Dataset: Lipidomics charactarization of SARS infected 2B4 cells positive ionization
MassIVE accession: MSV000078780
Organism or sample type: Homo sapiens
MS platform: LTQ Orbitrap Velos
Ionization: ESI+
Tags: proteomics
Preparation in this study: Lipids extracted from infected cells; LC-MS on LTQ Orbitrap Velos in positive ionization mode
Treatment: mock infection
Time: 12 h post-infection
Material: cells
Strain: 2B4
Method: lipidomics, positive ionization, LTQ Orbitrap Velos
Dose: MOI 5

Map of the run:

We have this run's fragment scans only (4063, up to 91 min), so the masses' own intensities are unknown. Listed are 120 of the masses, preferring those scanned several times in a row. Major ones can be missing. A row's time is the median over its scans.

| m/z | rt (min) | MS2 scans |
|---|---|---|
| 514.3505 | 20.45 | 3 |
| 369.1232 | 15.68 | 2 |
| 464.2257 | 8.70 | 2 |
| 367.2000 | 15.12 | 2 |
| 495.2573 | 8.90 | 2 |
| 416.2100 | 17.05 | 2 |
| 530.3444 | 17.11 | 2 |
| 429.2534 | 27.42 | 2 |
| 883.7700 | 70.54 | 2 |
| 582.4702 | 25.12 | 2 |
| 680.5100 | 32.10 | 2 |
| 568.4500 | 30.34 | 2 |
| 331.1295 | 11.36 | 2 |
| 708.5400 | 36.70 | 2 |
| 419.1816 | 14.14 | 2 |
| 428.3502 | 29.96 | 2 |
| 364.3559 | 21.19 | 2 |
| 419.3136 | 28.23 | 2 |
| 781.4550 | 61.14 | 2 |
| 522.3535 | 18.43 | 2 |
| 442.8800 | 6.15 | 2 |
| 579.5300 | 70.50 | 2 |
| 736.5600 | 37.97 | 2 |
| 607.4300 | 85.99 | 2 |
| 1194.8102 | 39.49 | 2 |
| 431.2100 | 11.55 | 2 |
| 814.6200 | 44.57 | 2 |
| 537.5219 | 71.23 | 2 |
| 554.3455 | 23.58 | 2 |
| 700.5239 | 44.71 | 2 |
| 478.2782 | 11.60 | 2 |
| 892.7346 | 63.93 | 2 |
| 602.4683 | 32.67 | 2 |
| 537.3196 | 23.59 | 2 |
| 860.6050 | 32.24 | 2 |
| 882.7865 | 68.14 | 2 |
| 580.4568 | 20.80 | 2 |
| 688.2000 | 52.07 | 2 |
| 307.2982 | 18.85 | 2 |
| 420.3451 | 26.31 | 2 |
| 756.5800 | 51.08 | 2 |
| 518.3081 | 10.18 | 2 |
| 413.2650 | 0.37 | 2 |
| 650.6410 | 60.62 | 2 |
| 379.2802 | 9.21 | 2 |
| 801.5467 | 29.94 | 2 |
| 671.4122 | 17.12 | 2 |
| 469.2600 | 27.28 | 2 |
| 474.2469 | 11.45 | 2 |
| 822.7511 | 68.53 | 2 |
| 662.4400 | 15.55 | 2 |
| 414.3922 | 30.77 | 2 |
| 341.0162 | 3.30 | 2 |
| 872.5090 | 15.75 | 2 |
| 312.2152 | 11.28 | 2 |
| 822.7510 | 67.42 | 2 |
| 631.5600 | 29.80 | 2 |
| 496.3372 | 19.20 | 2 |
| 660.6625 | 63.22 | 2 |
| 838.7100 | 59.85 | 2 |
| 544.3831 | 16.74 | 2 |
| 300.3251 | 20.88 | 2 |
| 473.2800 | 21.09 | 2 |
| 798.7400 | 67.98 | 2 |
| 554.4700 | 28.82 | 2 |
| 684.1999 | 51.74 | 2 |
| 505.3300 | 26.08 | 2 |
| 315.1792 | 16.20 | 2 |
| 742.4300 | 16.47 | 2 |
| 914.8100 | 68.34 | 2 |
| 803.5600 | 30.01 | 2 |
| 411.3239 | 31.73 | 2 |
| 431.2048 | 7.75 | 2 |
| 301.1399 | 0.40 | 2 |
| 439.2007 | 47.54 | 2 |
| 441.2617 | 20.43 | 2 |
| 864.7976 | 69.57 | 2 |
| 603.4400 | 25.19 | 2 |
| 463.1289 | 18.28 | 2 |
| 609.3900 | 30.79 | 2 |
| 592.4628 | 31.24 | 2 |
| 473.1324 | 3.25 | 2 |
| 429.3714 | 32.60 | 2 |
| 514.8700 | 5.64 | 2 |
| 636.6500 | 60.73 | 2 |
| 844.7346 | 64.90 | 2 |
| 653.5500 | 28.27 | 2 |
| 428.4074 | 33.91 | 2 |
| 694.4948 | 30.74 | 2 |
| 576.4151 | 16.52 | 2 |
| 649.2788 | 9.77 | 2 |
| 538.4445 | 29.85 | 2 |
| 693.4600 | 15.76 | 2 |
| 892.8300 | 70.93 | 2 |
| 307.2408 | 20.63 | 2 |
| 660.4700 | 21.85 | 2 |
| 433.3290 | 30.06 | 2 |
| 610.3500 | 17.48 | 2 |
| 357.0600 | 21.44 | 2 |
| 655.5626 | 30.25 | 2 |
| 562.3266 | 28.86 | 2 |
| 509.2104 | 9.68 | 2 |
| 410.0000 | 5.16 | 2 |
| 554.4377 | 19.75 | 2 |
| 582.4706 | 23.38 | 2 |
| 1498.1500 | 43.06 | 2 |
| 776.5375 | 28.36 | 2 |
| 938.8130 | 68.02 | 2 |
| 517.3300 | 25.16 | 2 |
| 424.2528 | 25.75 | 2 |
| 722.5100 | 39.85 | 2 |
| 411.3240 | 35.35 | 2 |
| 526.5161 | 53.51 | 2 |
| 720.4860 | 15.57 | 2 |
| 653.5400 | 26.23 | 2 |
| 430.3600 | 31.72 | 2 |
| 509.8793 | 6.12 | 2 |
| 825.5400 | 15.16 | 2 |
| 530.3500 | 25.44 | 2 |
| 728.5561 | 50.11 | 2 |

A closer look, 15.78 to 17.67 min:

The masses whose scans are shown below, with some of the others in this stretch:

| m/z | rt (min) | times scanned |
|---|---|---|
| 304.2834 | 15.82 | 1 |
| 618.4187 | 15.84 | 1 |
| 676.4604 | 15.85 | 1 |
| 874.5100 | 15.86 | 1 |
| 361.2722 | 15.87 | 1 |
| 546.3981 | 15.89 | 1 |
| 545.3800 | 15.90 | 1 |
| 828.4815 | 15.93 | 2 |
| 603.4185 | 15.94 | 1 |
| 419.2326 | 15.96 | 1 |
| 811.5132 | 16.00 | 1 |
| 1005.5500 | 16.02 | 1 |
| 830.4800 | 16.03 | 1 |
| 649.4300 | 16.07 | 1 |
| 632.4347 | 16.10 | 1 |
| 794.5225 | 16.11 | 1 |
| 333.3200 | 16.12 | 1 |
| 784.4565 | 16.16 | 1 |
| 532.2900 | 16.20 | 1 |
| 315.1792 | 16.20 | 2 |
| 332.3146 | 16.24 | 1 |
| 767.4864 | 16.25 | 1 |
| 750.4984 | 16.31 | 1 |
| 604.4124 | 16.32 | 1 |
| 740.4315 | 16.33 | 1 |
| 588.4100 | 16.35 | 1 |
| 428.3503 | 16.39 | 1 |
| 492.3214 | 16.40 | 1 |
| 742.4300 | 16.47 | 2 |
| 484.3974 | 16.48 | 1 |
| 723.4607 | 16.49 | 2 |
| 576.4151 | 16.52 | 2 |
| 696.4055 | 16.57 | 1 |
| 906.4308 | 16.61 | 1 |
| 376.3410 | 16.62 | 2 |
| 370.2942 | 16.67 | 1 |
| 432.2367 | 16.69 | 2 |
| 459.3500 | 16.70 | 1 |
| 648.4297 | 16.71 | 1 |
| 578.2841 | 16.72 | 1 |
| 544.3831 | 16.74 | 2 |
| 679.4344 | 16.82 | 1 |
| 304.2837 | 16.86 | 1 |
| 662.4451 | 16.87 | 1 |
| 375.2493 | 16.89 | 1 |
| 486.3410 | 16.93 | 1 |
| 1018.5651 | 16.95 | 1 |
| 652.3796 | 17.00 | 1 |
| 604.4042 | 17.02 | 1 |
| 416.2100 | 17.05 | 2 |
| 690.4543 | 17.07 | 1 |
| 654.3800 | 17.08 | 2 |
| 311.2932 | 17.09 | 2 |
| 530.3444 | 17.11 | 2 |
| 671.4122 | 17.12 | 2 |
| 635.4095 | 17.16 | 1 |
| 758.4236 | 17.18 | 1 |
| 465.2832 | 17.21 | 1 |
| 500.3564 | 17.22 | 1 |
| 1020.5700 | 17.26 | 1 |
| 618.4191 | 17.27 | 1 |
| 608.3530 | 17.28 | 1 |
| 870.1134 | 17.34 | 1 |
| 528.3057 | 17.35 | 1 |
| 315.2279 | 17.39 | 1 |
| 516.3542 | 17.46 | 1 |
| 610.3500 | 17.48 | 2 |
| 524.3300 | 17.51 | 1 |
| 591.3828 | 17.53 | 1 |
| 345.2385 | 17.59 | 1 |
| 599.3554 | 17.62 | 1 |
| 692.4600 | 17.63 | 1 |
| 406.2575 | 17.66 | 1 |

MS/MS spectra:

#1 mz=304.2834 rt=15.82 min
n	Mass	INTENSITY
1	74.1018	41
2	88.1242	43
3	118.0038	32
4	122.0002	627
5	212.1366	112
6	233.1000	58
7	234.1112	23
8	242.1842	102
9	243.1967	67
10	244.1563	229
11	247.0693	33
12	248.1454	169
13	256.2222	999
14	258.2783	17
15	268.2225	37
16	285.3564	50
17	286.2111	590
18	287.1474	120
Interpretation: Tentative composition C17H38NO3+. Some main peaks are unassigned, so the spectrum may be mixed.

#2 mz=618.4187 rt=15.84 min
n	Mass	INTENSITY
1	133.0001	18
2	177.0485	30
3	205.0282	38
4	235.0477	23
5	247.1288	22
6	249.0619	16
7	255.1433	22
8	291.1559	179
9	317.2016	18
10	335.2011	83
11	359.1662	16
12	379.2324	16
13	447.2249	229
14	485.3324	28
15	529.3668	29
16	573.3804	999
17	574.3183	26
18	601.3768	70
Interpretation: Tentative composition C32H60NO10+. A better scan would help confirm this. Some main peaks are unassigned, so the spectrum may be mixed.

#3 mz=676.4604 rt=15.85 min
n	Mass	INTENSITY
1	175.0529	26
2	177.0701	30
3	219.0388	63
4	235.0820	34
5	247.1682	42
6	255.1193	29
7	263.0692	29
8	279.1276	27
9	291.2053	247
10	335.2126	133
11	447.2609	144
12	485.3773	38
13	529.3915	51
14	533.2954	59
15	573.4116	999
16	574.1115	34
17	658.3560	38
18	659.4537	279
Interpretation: The ion is C35H66NO11+. A better scan would help confirm this.

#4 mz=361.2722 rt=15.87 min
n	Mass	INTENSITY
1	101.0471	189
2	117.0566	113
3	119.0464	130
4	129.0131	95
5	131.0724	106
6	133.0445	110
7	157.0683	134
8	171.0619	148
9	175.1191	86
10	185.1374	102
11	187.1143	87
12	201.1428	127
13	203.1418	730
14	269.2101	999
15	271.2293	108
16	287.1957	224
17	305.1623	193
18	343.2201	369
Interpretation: The ion is C23H37O3+. Some main peaks are unassigned, so the spectrum may be mixed.

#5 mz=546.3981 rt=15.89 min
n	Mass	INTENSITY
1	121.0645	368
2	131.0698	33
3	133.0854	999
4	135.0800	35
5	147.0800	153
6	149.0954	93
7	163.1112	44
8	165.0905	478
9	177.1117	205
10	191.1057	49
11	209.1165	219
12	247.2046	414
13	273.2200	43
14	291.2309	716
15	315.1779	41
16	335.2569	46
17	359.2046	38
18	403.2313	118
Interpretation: [M+NH4]+ of C29H52O8; a weak lead is CCCCCCCCCc1ccc(OCCOCCOCCOCCOCCOCCOCCO)cc1 or something close to it. Confidence 0.51.
Structure candidates for C29H52O8 [M+NH4]+, most likely first: 17% CCCCCCCCCc1ccc(OCCOCCOCCOCCOCCOCCOCCO)cc1; 17% CCCCCCC(C)(C)c1ccc(OCCOCCOCCOCCOCCOCCOCCO)cc1; 66% not listed
Peak assignments: 403.2313 = C20H35O8+; 315.1779 = C16H27O6+; 291.2309 = C19H31O2+; 273.2200 = C19H29O+; 247.2046 = C17H27O+; 209.1165 = C12H17O3+; 191.1057 = C12H15O2+; 165.0905 = C10H13O2+; 163.1112 = C11H15O+; 149.0954 = C10H13O+; 147.0800 = C10H11O+; 121.0645 = C8H9O+

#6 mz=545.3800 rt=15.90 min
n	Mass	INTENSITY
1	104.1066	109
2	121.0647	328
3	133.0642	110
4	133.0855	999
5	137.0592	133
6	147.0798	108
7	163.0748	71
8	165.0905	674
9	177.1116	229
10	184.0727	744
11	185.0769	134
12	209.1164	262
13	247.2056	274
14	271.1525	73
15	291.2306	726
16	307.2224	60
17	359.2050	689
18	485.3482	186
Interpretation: Small ions: 133.0855 C6H13O3+, 121.0647 C8H9O+, 104.1066 C5H14NO+. Often a marker: 133.0855 (polyethylene glycol unit); isomers are possible.

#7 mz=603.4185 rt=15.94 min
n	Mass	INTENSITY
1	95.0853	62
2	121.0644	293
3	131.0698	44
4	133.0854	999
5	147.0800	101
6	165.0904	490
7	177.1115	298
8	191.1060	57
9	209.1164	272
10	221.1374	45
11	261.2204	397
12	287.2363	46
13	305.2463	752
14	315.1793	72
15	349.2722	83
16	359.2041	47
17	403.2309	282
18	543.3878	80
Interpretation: Small ions: 133.0854 C6H13O3+, 121.0644 C8H9O+, 95.0853 C7H11+. Often a marker: 133.0854 (polyethylene glycol unit); isomers are possible.

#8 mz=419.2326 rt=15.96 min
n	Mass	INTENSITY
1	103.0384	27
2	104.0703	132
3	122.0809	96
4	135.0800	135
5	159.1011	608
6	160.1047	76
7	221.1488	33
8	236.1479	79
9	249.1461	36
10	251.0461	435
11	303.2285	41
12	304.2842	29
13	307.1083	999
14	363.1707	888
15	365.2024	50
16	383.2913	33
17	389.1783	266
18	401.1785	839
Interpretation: C24H36O4P+; most likely C24H35O4P as [M+H]+. No structure assigned. Confidence 0.94.
Structure candidates for C24H35O4P [M+H]+, most likely first: 7% CC(C)(C)c1ccc(OP(=O)(O)Oc2ccccc2C(C)(C)C)c(C(C)(C)C)c1; 6% CCCCOP(=O)(Oc1ccc(C(C)(C)C)cc1)Oc1ccc(C(C)(C)C)cc1 (in silico); 87% not listed
Peak assignments: 363.1707 = C20H28O4P+ loss of C4H8; 307.1083 = C16H20O4P+; 251.0461 = C12H12O4P+; 135.0800 = C9H11O+

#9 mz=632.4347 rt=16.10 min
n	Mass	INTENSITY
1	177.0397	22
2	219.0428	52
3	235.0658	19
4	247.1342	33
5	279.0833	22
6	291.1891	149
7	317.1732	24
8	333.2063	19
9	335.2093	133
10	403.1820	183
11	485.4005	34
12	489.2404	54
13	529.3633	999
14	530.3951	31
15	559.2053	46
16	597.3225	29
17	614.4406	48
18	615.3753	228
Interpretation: Tentative composition C33H62NO10+. A better scan would help confirm this.

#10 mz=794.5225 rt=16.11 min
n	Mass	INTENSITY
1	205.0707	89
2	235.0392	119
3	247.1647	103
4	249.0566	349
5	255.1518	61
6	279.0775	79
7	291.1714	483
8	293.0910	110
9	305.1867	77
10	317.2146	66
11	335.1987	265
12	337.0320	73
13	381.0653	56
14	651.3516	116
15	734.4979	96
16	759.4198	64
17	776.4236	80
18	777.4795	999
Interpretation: The ion is C40H76NO14+. A better scan would help confirm this.

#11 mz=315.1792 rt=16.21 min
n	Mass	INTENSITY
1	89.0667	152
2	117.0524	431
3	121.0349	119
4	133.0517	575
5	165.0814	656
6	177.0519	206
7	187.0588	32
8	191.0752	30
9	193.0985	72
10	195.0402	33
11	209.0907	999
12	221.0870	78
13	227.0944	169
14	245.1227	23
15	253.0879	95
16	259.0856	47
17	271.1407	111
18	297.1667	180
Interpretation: The ion is C16H27O6+. A better scan would help confirm this. Some main peaks are unassigned, so the spectrum may be mixed.

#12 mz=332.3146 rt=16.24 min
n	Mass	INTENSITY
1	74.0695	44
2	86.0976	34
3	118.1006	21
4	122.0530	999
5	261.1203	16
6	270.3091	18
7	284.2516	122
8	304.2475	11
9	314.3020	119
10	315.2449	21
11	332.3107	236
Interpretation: Tentative composition C19H42NO3+. A better scan would help confirm this. Some main peaks are unassigned, so the spectrum may be mixed.

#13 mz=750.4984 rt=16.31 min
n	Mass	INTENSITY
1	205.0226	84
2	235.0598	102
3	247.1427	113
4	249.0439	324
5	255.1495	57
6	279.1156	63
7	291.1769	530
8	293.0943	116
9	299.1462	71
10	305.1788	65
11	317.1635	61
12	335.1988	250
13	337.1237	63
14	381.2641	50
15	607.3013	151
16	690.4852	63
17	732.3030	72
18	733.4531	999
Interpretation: The ion is C38H72NO13+. A better scan would help confirm this.

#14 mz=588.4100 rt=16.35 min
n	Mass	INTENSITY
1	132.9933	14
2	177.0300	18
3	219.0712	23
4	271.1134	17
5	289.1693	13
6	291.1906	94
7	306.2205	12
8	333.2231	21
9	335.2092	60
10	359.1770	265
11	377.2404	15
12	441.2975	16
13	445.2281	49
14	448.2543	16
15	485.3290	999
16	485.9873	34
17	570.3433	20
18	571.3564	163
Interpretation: Tentative composition C31H58NO9+. A better scan would help confirm this.

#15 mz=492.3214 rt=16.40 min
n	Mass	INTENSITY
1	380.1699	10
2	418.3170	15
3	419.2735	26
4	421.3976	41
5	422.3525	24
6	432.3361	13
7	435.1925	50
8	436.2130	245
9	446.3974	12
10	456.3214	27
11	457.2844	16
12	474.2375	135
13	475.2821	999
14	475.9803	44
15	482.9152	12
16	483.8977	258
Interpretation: Tentative composition C28H47NO4P+. This ion alone may not settle the call.

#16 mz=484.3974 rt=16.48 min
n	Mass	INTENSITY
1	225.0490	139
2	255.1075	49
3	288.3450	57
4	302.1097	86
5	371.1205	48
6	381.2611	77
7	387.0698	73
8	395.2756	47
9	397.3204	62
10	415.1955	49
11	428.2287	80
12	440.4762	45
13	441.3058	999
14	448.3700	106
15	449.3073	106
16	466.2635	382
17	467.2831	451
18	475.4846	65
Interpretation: Tentative composition C28H54NO5+. A better scan would help confirm this. Some main peaks are unassigned, so the spectrum may be mixed.

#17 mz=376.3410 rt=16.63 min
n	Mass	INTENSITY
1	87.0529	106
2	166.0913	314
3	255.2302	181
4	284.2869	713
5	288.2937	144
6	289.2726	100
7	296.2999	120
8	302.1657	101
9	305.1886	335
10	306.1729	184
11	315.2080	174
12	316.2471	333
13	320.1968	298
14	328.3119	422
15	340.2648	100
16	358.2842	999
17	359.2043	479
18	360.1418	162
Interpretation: Tentative composition C21H46NO4+. A better scan would help confirm this.

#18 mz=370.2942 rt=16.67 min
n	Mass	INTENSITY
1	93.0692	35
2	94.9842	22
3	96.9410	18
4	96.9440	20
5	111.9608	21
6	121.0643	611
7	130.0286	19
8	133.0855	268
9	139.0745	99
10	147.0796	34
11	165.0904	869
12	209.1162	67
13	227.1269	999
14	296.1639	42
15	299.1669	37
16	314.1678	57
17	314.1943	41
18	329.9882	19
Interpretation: C21H40NO4+; most likely C21H36O4 as [M+NH4]+. No structure assigned. Confidence 0.96.
Structure candidates for C21H36O4 [M+NH4]+, most likely first: 29% CCCCCCC(C)(C)c1ccc(OCCOCCOCCO)cc1; 71% not listed
Peak assignments: 227.1269 = C12H19O4+; 165.0904 = C10H13O2+; 139.0745 = C8H11O2+; 121.0643 = C8H9O+

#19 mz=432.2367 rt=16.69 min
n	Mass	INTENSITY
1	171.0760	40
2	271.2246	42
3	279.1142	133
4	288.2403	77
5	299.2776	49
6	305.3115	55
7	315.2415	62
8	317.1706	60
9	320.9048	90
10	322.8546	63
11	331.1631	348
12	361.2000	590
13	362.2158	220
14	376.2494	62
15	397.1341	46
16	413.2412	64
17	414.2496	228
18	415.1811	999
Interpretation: Tentative composition C24H34NO6+. A better scan would help confirm this. Some main peaks are unassigned, so the spectrum may be mixed.

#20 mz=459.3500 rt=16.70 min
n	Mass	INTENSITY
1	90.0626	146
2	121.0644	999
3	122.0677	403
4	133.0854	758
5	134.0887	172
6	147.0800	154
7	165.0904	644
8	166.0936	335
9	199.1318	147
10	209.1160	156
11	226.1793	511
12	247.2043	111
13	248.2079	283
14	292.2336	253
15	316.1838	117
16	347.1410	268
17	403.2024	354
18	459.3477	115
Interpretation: Small ions: 133.0854 C6H13O3+, 121.0644 C8H9O+. Often a marker: 133.0854 (polyethylene glycol unit); isomers are possible.

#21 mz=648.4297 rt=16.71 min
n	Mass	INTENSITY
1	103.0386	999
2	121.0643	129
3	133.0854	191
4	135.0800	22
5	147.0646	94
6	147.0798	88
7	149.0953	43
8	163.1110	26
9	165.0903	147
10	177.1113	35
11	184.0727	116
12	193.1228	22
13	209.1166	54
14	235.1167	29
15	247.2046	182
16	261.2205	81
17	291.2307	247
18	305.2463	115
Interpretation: C33H62NO11+; most likely C33H58O11 as [M+NH4]+. No structure assigned. Confidence 0.98.
Structure candidates for C33H58O11 [M+NH4]+, most likely first: 19% CCCCCCCCCc1ccc(OCCOCCOCCOCCOCCOCCOCCOCCOCC(=O)O)cc1 (in silico); 5% CCC(C)CCC(CC)c1ccc(OCCOCCOCCOCCOCCOCCOCCOCCOCC(=O)O)cc1; 76% not listed
Peak assignments: 305.2463 = C20H33O2+; 291.2307 = C19H31O2+; 261.2205 = C18H29O+; 247.2046 = C17H27O+; 209.1166 = C12H17O3+; 165.0903 = C10H13O2+; 149.0953 = C10H13O+; 147.0798 = C10H11O+; 147.0646 = C6H11O4+; 133.0854 = C6H13O3+; 121.0643 = C8H9O+; 103.0386 = C4H7O3+

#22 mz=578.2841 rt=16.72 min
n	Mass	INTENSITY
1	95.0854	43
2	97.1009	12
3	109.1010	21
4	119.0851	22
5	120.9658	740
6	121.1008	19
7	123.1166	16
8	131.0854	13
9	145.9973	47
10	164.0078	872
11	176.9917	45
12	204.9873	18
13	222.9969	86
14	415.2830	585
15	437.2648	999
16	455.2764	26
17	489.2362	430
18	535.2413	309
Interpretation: Tentative composition C28H46NNaO8P+.
Peak assignments: 535.2413 = C26H41NaO8P+ loss of C2H5N; 489.2362 = C25H39NaO6P+ loss of C3H7NO2; 415.2830 = C26H39O4+; 222.9969 = C4H9NaO7P+; 176.9917 = C3H7NaO5P+; 164.0078 = C2H8NNaO4P+; 145.9973 = C2H6NNaO3P+; 95.0854 = C7H11+

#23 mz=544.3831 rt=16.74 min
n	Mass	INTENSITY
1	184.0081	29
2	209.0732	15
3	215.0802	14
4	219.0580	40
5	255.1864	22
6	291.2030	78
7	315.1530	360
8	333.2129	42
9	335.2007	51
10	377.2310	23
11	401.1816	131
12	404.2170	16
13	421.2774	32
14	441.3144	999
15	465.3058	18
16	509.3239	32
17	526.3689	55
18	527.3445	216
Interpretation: Tentative composition C29H54NO8+. A better scan would help confirm this. Some main peaks are unassigned, so the spectrum may be mixed.

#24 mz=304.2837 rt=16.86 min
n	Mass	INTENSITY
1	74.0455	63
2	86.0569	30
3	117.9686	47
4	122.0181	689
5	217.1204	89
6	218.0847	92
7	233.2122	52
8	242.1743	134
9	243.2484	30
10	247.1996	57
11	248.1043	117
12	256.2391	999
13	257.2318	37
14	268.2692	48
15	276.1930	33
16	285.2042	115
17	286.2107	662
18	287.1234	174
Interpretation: Tentative composition C17H38NO3+.

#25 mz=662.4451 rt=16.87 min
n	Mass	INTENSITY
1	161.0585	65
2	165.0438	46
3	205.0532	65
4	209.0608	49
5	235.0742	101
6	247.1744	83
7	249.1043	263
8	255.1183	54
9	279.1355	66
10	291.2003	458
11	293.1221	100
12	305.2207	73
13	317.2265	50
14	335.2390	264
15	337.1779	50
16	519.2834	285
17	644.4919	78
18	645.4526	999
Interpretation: The ion is C34H64NO11+. A better scan would help confirm this. Some main peaks are unassigned, so the spectrum may be mixed.

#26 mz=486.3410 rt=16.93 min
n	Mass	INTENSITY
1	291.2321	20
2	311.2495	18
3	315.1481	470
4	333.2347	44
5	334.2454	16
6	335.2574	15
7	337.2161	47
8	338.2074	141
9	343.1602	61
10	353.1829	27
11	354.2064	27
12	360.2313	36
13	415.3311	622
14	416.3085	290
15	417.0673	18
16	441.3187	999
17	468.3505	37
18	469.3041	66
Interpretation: Tentative composition C26H48NO7+. A better scan would help confirm this.

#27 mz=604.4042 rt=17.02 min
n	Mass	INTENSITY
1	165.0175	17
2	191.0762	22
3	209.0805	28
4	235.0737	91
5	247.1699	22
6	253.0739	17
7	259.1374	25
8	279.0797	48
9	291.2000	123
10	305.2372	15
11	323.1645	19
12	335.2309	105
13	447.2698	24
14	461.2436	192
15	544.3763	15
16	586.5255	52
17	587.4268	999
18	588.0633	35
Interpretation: Tentative composition C31H58NO10+. A better scan would help confirm this. Some main peaks are unassigned, so the spectrum may be mixed.

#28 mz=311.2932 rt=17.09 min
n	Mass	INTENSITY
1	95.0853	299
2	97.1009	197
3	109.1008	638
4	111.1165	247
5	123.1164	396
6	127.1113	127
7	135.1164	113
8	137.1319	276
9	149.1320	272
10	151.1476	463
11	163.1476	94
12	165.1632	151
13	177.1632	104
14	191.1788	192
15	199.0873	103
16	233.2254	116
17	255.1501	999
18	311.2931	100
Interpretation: C20H39O2+; most likely C20H38O2 as [M+H]+. No structure assigned. Confidence 0.82.
Peak assignments: 311.2931 = C20H39O2+ precursor; 233.2254 = C17H29+; 165.1632 = C12H21+; 163.1476 = C12H19+; 151.1476 = C11H19+; 149.1320 = C11H17+; 137.1319 = C10H17+; 135.1164 = C10H15+; 127.1113 = C8H15O+; 123.1164 = C9H15+; 111.1165 = C8H15+; 109.1008 = C8H13+; 97.1009 = C7H13+; 95.0853 = C7H11+

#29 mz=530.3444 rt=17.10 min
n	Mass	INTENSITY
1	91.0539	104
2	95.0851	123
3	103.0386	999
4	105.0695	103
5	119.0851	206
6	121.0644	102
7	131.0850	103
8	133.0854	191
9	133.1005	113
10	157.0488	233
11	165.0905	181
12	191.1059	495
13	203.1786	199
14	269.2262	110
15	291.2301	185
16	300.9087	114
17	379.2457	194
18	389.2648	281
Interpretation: Formula candidates: C31H48NO6+, score 0.72. Under C31H48NO6+: fragment formulas: 379.2457 C22H35O5+, 291.2301 C19H31O2+, 269.2262 C20H29+, 203.1786 C15H23+, 191.1059 C12H15O2+, 165.0905 C10H13O2+, 157.0488 C7H9O4+, 133.1005 C10H13+, 131.0850 C10H11+, 121.0644 C8H9O+, 119.0851 C9H11+, 105.0695 C8H9+, 103.0386 C4H7O3+, 95.0851 C7H11+, 91.0539 C7H7+.

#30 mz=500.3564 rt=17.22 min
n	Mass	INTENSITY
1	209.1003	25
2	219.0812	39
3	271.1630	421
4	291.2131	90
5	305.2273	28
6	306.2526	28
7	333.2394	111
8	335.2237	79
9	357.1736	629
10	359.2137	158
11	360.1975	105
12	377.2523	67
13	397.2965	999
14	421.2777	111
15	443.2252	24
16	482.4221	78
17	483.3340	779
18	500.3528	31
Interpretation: Tentative composition C27H50NO7+. A better scan would help confirm this.

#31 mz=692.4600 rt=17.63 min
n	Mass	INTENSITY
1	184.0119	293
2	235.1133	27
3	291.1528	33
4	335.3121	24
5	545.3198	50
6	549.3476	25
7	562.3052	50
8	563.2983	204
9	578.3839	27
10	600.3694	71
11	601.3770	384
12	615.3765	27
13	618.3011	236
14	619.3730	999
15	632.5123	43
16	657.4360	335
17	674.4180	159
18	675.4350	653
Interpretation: Tentative composition C41H62N3O6+. Confidence 0.53.
Peak assignments: 675.4350 = C41H59N2O6+ loss of NH3; 619.3730 = C37H51N2O6+ loss of C4H11N

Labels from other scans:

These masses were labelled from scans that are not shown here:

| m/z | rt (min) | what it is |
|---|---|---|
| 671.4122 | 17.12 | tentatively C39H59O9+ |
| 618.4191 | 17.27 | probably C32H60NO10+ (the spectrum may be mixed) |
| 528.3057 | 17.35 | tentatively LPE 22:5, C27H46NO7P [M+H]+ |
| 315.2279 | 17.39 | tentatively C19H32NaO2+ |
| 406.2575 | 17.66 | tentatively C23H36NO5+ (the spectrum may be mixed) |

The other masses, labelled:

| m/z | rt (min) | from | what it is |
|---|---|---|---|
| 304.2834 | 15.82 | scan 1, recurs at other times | tentatively C17H38NO3+ (the spectrum may be mixed) (perhaps background, or a peak's tail) |
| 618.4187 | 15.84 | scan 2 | tentatively C32H60NO10+ (the spectrum may be mixed) |
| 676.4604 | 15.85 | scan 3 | probably C35H66NO11+, in a PEG-type series, so probably a contaminant |
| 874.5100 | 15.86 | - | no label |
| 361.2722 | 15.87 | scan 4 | probably C23H37O3+ (the spectrum may be mixed) |
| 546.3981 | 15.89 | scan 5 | tentatively CCCCCCCCCc1ccc(OCCOCCOCCOCCOCCOCCOCCO)cc1 or an isomer, C29H52O8 [M+NH4]+, usually a lab contaminant |
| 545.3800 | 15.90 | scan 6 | no label |
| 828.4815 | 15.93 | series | likely an ethoxylated polymer, one of a series with steps of C2H4O |
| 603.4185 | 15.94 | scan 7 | no label |
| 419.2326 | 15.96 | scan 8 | probably C24H35O4P [M+H]+ |
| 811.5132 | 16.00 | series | likely an ethoxylated polymer, one of a series with steps of C2H4O |
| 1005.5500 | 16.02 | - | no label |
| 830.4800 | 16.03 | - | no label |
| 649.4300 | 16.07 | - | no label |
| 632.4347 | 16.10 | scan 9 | tentatively C33H62NO10+, in a PEG-type series, so probably a contaminant |
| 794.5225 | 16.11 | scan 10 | probably C40H76NO14+ |
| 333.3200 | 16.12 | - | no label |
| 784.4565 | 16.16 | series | likely an ethoxylated polymer, one of a series with steps of C2H4O |
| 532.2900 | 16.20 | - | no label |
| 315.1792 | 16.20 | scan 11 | probably C16H27O6+ (the spectrum may be mixed) |
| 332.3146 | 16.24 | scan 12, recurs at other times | tentatively C19H42NO3+ (the spectrum may be mixed) (perhaps background, or a peak's tail) |
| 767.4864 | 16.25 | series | likely an ethoxylated polymer, one of a series with steps of C2H4O |
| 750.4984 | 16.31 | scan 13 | probably C38H72NO13+ |
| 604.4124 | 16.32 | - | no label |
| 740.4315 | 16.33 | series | likely an ethoxylated polymer, one of a series with steps of C2H4O |
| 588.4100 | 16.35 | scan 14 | tentatively C31H58NO9+, in a PEG-type series, so probably a contaminant |
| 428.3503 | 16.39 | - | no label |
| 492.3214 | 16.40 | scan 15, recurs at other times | tentatively C28H47NO4P+ (perhaps background, or a peak's tail) |
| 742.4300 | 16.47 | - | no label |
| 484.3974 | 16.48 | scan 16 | tentatively C28H54NO5+ (the spectrum may be mixed) |
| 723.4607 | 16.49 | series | likely an ethoxylated polymer, one of a series with steps of C2H4O |
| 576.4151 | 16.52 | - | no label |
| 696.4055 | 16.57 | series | likely an ethoxylated polymer, one of a series with steps of C2H4O |
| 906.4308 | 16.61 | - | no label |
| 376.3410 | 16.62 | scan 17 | tentatively C21H46NO4+ |
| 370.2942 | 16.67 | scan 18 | probably C21H36O4 [M+NH4]+ |
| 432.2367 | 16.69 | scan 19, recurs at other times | tentatively C24H34NO6+ (the spectrum may be mixed) (perhaps background, or a peak's tail) |
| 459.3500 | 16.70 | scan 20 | no label |
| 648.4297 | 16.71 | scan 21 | probably C33H58O11 [M+NH4]+ |
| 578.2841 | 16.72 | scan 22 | tentatively C28H46NNaO8P+ |
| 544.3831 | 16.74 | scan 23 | tentatively C29H54NO8+ (the spectrum may be mixed), in a PEG-type series, so probably a contaminant |
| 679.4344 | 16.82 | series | likely an ethoxylated polymer, one of a series with steps of C2H4O |
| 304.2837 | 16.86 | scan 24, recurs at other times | tentatively C17H38NO3+ (perhaps background, or a peak's tail) |
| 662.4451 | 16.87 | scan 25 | probably C34H64NO11+ (the spectrum may be mixed) |
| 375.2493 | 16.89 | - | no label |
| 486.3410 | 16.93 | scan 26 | tentatively C26H48NO7+ |
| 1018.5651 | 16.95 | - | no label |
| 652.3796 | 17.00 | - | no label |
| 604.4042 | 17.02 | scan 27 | tentatively C31H58NO10+ (the spectrum may be mixed) |
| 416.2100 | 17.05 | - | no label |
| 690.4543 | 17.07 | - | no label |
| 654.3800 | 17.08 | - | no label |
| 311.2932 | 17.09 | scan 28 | probably C20H38O2 [M+H]+ |
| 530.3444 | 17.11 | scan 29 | no label |
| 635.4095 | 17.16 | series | likely an ethoxylated polymer, one of a series with steps of C2H4O |
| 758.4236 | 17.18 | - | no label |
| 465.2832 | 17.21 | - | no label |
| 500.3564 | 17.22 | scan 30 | tentatively C27H50NO7+, in a PEG-type series, so probably a contaminant |
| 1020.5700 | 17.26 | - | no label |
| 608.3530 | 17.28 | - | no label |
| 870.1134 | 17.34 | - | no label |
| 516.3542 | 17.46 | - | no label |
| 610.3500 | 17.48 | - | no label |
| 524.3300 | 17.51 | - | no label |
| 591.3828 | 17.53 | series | likely an ethoxylated polymer, one of a series with steps of C2H4O |
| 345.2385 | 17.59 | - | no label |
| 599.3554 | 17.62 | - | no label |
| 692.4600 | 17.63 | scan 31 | tentatively C41H62N3O6+ |